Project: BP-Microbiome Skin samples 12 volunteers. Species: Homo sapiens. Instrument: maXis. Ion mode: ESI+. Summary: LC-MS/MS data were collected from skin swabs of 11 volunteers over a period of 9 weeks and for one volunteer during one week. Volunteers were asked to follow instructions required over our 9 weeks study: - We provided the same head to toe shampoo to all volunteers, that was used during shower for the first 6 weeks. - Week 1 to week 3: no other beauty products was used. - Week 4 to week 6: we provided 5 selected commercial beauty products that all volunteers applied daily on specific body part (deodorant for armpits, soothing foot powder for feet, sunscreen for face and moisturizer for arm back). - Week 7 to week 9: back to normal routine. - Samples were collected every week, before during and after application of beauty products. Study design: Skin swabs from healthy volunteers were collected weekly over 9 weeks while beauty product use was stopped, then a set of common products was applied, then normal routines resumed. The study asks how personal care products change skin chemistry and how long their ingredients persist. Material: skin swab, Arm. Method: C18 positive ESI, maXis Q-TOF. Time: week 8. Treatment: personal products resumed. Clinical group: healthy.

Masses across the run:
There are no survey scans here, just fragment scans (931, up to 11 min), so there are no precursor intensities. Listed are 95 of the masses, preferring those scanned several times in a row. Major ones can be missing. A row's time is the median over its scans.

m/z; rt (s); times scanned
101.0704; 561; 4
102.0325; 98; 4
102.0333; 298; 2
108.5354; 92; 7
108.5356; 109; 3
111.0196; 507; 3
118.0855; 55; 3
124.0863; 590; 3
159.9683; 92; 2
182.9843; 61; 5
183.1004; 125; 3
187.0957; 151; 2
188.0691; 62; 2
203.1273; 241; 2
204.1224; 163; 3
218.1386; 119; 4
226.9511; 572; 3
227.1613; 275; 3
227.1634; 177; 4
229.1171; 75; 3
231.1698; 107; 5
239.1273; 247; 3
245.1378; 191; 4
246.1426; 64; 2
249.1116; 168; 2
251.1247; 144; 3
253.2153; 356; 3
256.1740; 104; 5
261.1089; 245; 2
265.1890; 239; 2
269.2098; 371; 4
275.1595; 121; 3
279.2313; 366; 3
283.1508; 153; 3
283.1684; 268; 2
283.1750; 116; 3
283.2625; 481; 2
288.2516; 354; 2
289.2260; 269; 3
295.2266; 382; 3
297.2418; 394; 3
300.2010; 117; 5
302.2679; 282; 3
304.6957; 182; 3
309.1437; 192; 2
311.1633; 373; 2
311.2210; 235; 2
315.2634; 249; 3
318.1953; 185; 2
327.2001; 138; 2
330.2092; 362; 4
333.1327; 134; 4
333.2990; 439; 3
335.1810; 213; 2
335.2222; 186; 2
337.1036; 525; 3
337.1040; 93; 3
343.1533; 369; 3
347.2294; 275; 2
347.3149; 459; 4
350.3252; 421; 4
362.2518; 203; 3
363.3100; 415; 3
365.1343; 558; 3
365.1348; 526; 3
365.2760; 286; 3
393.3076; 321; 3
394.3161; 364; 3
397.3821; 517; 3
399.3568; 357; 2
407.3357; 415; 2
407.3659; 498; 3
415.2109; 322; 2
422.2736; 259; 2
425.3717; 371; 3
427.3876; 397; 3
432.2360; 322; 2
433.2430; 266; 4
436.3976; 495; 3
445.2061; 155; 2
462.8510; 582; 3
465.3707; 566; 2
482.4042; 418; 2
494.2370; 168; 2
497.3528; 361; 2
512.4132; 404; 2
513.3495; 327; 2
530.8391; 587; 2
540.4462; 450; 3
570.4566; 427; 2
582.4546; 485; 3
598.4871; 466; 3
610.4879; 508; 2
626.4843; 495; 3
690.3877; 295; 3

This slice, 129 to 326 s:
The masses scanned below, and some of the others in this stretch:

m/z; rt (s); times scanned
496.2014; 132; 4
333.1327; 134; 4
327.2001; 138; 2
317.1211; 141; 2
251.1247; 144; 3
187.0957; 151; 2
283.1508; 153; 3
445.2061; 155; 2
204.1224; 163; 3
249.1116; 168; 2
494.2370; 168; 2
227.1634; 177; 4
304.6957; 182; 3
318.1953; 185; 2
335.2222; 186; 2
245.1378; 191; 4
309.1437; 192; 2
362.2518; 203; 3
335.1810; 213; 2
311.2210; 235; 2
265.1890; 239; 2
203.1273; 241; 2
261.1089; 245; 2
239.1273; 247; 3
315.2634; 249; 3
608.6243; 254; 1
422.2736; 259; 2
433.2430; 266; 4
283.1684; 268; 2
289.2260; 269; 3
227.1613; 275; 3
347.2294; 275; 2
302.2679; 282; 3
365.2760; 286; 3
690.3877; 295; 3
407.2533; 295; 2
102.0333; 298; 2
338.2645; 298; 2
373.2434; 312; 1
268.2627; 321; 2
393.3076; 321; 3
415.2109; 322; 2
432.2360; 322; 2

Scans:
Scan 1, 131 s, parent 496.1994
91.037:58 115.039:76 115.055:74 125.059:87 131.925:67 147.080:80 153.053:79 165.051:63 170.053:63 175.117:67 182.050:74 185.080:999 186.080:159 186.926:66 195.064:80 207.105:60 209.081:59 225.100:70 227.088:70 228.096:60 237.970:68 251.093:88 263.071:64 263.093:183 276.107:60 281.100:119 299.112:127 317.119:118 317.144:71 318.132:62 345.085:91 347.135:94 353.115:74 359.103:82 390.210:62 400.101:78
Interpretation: C20H34NO13+; most likely C20H30O13 as [M+NH4]+. No structure assigned. This scan alone may not settle the call. Estimated probability 0.84.
Chance of each structure for C20H30O13 [M+NH4]+:
  COc1cc(OC2OC(COC3OCC(O)C(O)C3O)C(O)C(O)C2O)cc(OC)c1OC, p=12%
  Kelampayoside A, COc1cc(OC2OC(COC3OCC(O)(CO)C3O)C(O)C(O)C2O)cc(OC)c1OC, p=8%
  COc1cc(OC2OC(COC3OC(CO)C(O)C3O)C(O)C(O)C2O)cc(OC)c1OC, p=6%
  COc1cc(OC)c(OC2OC(COC3OCC(O)(CO)C3O)C(O)C(O)C2O)c(OC)c1, p=3%
  something else, p=71%
Peak assignments:
  m/z 115.039 C5H7O3+
  m/z 115.055 C9H7+
  m/z 125.059 C7H9O2+
  m/z 147.080 C10H11O+
  m/z 153.053 C8H9O3+
  m/z 185.080 C9H13O4+
  m/z 195.064 C10H11O4+
  m/z 209.081 C11H13O4+
  m/z 263.071 C17H11O3+
  m/z 276.107 C11H18NO7+
  m/z 299.112 C14H19O7+
  m/z 317.144 C11H25O10+
  m/z 318.132 C17H20NO5+
  m/z 347.135 C15H23O9+
  m/z 390.210 C18H32NO8+

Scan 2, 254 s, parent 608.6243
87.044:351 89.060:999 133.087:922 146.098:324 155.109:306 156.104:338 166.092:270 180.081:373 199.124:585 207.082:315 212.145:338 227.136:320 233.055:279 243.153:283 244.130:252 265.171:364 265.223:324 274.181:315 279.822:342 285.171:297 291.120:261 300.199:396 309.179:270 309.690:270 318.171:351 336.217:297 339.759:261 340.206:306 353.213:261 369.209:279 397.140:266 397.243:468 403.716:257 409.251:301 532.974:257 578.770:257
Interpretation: By mass alone: 89.060 C4H9O2+, 87.044 C4H7O2+. Often a marker: 89.060 (polyethylene glycol unit); isomers are possible. No confident formula. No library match.

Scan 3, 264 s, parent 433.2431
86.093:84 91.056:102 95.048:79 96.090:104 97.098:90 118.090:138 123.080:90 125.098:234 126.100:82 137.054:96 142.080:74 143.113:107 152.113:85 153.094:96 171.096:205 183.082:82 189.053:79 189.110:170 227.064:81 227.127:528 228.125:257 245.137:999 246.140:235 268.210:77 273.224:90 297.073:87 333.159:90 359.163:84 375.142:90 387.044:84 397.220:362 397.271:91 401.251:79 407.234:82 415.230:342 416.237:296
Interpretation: Ion formula probably C21H37O9+.
Peak assignments:
  m/z 95.048 C6H7O+
  m/z 123.080 C8H11O+
  m/z 183.082 C13H11O+
  m/z 227.127 C12H19O4+
  m/z 245.137 C12H21O5+
  m/z 397.220 C21H33O7+ (loss of 2 H2O)
  m/z 415.230 C21H35O8+ (loss of H2O)

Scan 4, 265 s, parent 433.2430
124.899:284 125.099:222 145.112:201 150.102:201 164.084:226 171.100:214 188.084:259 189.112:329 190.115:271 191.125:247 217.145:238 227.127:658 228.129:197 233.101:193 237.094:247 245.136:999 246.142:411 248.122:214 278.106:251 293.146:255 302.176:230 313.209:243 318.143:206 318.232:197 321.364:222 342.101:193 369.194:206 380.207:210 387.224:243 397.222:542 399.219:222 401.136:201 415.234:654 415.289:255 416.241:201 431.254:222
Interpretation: Ion formula probably C21H37O9+. Some main peaks are unassigned, so the spectrum may be mixed.

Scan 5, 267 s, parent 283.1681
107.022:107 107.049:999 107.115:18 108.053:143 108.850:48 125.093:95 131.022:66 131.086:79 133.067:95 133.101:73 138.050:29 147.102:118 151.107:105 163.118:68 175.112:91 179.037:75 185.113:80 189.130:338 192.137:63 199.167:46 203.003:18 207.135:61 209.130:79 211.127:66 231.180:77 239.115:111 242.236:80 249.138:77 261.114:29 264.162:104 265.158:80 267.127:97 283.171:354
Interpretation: Ion formula probably C19H23O2+.

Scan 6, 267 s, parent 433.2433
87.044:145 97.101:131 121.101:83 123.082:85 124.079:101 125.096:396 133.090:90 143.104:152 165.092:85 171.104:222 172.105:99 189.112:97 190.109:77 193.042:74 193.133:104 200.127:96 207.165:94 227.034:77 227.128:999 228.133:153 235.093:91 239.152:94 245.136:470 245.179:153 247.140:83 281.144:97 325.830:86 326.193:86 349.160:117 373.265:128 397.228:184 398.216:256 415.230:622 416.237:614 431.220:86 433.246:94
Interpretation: Ion formula probably C21H37O9+.
Peak assignments:
  m/z 87.044 C4H7O2+
  m/z 97.101 C7H13+
  m/z 121.101 C9H13+
  m/z 125.096 C8H13O+
  m/z 165.092 C10H13O2+
  m/z 189.112 C9H17O4+
  m/z 227.128 C12H19O4+
  m/z 245.136 C12H21O5+
  m/z 415.230 C21H35O8+ (loss of H2O)
  m/z 433.246 C21H37O9+ precursor

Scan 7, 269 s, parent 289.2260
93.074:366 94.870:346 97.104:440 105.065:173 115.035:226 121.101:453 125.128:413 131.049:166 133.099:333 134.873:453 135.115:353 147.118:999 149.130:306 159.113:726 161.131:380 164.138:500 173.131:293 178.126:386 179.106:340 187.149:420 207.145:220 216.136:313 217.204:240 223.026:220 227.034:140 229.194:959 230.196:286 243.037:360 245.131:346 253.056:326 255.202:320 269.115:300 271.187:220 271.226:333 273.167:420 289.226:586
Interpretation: By mass alone: 147.118 C11H15+, 121.101 C9H13+. No confident formula. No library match.

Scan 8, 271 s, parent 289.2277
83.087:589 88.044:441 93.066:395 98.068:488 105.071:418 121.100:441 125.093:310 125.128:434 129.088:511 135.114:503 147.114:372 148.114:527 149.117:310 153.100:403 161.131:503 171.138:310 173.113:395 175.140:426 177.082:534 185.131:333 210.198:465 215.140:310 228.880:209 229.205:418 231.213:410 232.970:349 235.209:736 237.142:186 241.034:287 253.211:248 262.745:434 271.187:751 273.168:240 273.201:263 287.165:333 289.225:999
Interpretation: Losses from the precursor: C2H4O2 to 229.205. No confident formula. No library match.

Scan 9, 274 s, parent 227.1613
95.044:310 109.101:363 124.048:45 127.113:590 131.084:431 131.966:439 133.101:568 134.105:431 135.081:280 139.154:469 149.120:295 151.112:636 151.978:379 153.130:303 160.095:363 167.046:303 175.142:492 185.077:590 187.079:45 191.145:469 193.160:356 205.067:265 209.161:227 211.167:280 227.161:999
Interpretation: Ion formula probably C11H24NaO3+. This ion alone may not settle the call. Some main peaks are unassigned, so the spectrum may be mixed.

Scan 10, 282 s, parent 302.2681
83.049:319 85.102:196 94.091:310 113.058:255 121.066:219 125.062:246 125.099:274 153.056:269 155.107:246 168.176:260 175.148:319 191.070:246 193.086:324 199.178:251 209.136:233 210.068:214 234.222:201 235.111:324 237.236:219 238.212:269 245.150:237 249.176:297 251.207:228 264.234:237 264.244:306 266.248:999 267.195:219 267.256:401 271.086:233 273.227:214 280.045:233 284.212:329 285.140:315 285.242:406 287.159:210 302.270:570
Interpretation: Ion formula probably C17H36NO3+. This scan alone may not settle the call. Some main peaks are unassigned, so the spectrum may be mixed.

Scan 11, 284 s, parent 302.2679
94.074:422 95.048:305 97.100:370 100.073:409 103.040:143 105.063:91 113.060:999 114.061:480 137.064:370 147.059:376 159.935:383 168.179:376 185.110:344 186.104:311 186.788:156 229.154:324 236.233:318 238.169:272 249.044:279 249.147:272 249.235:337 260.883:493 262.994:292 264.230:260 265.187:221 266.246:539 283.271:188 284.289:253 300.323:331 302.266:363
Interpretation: Composition C17H36NO3+; not identified further. This scan alone may not settle the call. Some main peaks are unassigned, so the spectrum may be mixed.

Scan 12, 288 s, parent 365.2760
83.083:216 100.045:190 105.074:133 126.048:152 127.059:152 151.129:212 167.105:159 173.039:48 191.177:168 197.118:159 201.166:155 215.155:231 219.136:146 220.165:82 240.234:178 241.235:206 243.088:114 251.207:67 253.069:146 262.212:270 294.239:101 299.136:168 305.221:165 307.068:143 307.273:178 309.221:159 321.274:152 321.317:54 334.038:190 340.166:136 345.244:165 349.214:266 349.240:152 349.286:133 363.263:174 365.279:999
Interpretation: Ion formula probably C19H38N2NaO3+. This scan alone may not settle the call.

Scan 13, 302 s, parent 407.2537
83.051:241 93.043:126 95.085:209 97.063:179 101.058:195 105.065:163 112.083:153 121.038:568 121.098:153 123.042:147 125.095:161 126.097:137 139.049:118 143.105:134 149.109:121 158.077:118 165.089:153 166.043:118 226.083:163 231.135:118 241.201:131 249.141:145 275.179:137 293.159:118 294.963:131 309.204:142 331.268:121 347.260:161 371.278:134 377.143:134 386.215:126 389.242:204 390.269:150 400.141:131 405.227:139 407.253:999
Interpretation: Losses from the precursor: H2O to 389.242, HCl to 371.278. No confident formula. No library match.

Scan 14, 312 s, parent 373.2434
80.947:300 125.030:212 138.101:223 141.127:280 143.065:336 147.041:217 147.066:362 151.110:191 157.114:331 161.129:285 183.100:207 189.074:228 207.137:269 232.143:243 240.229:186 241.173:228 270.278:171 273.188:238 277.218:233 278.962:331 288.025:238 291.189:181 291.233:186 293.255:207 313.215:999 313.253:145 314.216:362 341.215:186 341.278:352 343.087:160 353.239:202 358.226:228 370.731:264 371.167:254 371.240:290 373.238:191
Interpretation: Losses from the precursor: HF to 353.239, CH4O to 341.215. No confident formula. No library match.

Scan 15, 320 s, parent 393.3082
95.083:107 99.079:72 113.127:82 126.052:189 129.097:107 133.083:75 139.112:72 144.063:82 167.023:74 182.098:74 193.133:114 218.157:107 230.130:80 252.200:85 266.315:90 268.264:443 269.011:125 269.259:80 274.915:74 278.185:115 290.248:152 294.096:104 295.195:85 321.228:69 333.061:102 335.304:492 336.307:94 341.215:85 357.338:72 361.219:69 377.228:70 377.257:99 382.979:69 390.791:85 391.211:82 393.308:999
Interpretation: Ion formula probably C21H42N2NaO3+. This ion alone may not settle the call.

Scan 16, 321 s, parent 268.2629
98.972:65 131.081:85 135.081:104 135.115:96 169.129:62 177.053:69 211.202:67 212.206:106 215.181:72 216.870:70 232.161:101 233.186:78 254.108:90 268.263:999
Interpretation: Ion formula probably C17H34NO+. This scan alone may not settle the call.

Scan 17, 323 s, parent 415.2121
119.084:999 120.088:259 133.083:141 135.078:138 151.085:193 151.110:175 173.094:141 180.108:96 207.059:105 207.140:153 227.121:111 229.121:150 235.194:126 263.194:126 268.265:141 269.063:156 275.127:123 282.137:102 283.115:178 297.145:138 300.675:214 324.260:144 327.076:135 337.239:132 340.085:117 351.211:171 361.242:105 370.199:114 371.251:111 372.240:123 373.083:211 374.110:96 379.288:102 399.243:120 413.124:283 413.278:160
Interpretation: Ion formula probably C24H31O6+. Some main peaks are unassigned, so the spectrum may be mixed.

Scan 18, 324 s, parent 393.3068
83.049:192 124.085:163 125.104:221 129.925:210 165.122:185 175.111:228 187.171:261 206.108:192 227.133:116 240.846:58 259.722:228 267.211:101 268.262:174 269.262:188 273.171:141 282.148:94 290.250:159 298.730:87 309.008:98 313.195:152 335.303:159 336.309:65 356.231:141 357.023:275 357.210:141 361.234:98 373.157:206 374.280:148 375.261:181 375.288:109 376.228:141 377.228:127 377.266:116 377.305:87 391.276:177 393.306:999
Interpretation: Ion formula probably C21H42N2NaO3+. This ion alone may not settle the call.

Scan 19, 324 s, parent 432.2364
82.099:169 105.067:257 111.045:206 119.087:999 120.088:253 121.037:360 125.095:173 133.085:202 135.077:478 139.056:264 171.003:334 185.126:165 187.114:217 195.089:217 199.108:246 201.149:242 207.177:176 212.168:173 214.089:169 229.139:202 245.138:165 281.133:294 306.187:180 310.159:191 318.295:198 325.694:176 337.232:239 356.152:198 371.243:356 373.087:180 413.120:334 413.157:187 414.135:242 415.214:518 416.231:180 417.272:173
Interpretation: Composition C24H34NO6+; not identified further. This scan alone may not settle the call. Some main peaks are unassigned, so the spectrum may be mixed.

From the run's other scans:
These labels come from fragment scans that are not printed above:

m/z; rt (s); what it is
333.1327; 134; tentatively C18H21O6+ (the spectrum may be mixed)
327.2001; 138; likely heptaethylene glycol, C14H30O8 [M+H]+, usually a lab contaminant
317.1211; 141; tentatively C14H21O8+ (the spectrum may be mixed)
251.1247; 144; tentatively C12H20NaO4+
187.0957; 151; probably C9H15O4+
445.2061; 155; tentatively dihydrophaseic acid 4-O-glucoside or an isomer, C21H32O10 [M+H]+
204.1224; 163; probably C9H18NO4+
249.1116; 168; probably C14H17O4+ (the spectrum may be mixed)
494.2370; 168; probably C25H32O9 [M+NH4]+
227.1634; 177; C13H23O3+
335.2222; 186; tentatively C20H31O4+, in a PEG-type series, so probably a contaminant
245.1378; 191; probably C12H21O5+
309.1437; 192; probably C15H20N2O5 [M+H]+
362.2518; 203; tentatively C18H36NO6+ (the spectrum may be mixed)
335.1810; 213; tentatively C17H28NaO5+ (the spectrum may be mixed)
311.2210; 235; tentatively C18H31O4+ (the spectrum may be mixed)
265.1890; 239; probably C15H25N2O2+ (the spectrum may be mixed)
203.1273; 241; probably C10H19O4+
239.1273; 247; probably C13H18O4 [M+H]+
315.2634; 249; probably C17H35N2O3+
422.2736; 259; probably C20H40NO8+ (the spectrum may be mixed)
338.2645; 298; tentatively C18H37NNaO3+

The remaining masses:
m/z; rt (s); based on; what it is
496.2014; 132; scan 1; probably C20H30O13 [M+NH4]+
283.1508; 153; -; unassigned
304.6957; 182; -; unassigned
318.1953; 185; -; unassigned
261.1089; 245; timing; probably [M+Na]+ of the molecule that gives 239.1273 (C13H18O4)
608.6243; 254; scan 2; unassigned
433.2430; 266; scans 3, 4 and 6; tentatively C21H37O9+
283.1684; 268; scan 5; tentatively C19H23O2+
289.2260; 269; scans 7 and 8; unassigned
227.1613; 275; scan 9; tentatively C11H24NaO3+ (the spectrum may be mixed)
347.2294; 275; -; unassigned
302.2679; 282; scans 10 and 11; tentatively C17H36NO3+ (the spectrum may be mixed)
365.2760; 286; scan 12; tentatively C19H38N2NaO3+
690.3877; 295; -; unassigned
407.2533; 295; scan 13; unassigned
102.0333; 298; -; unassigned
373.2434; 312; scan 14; unassigned
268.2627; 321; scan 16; tentatively C17H34NO+
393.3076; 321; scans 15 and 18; tentatively C21H42N2NaO3+
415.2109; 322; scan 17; tentatively C24H31O6+ (the spectrum may be mixed)
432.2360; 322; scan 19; probably C24H34NO6+ (the spectrum may be mixed)

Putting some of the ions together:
- At 247 s, 2 masses probably come from one molecule, C13H18O4: 239.1273 [M+H]+ and 261.1089 [M+Na]+.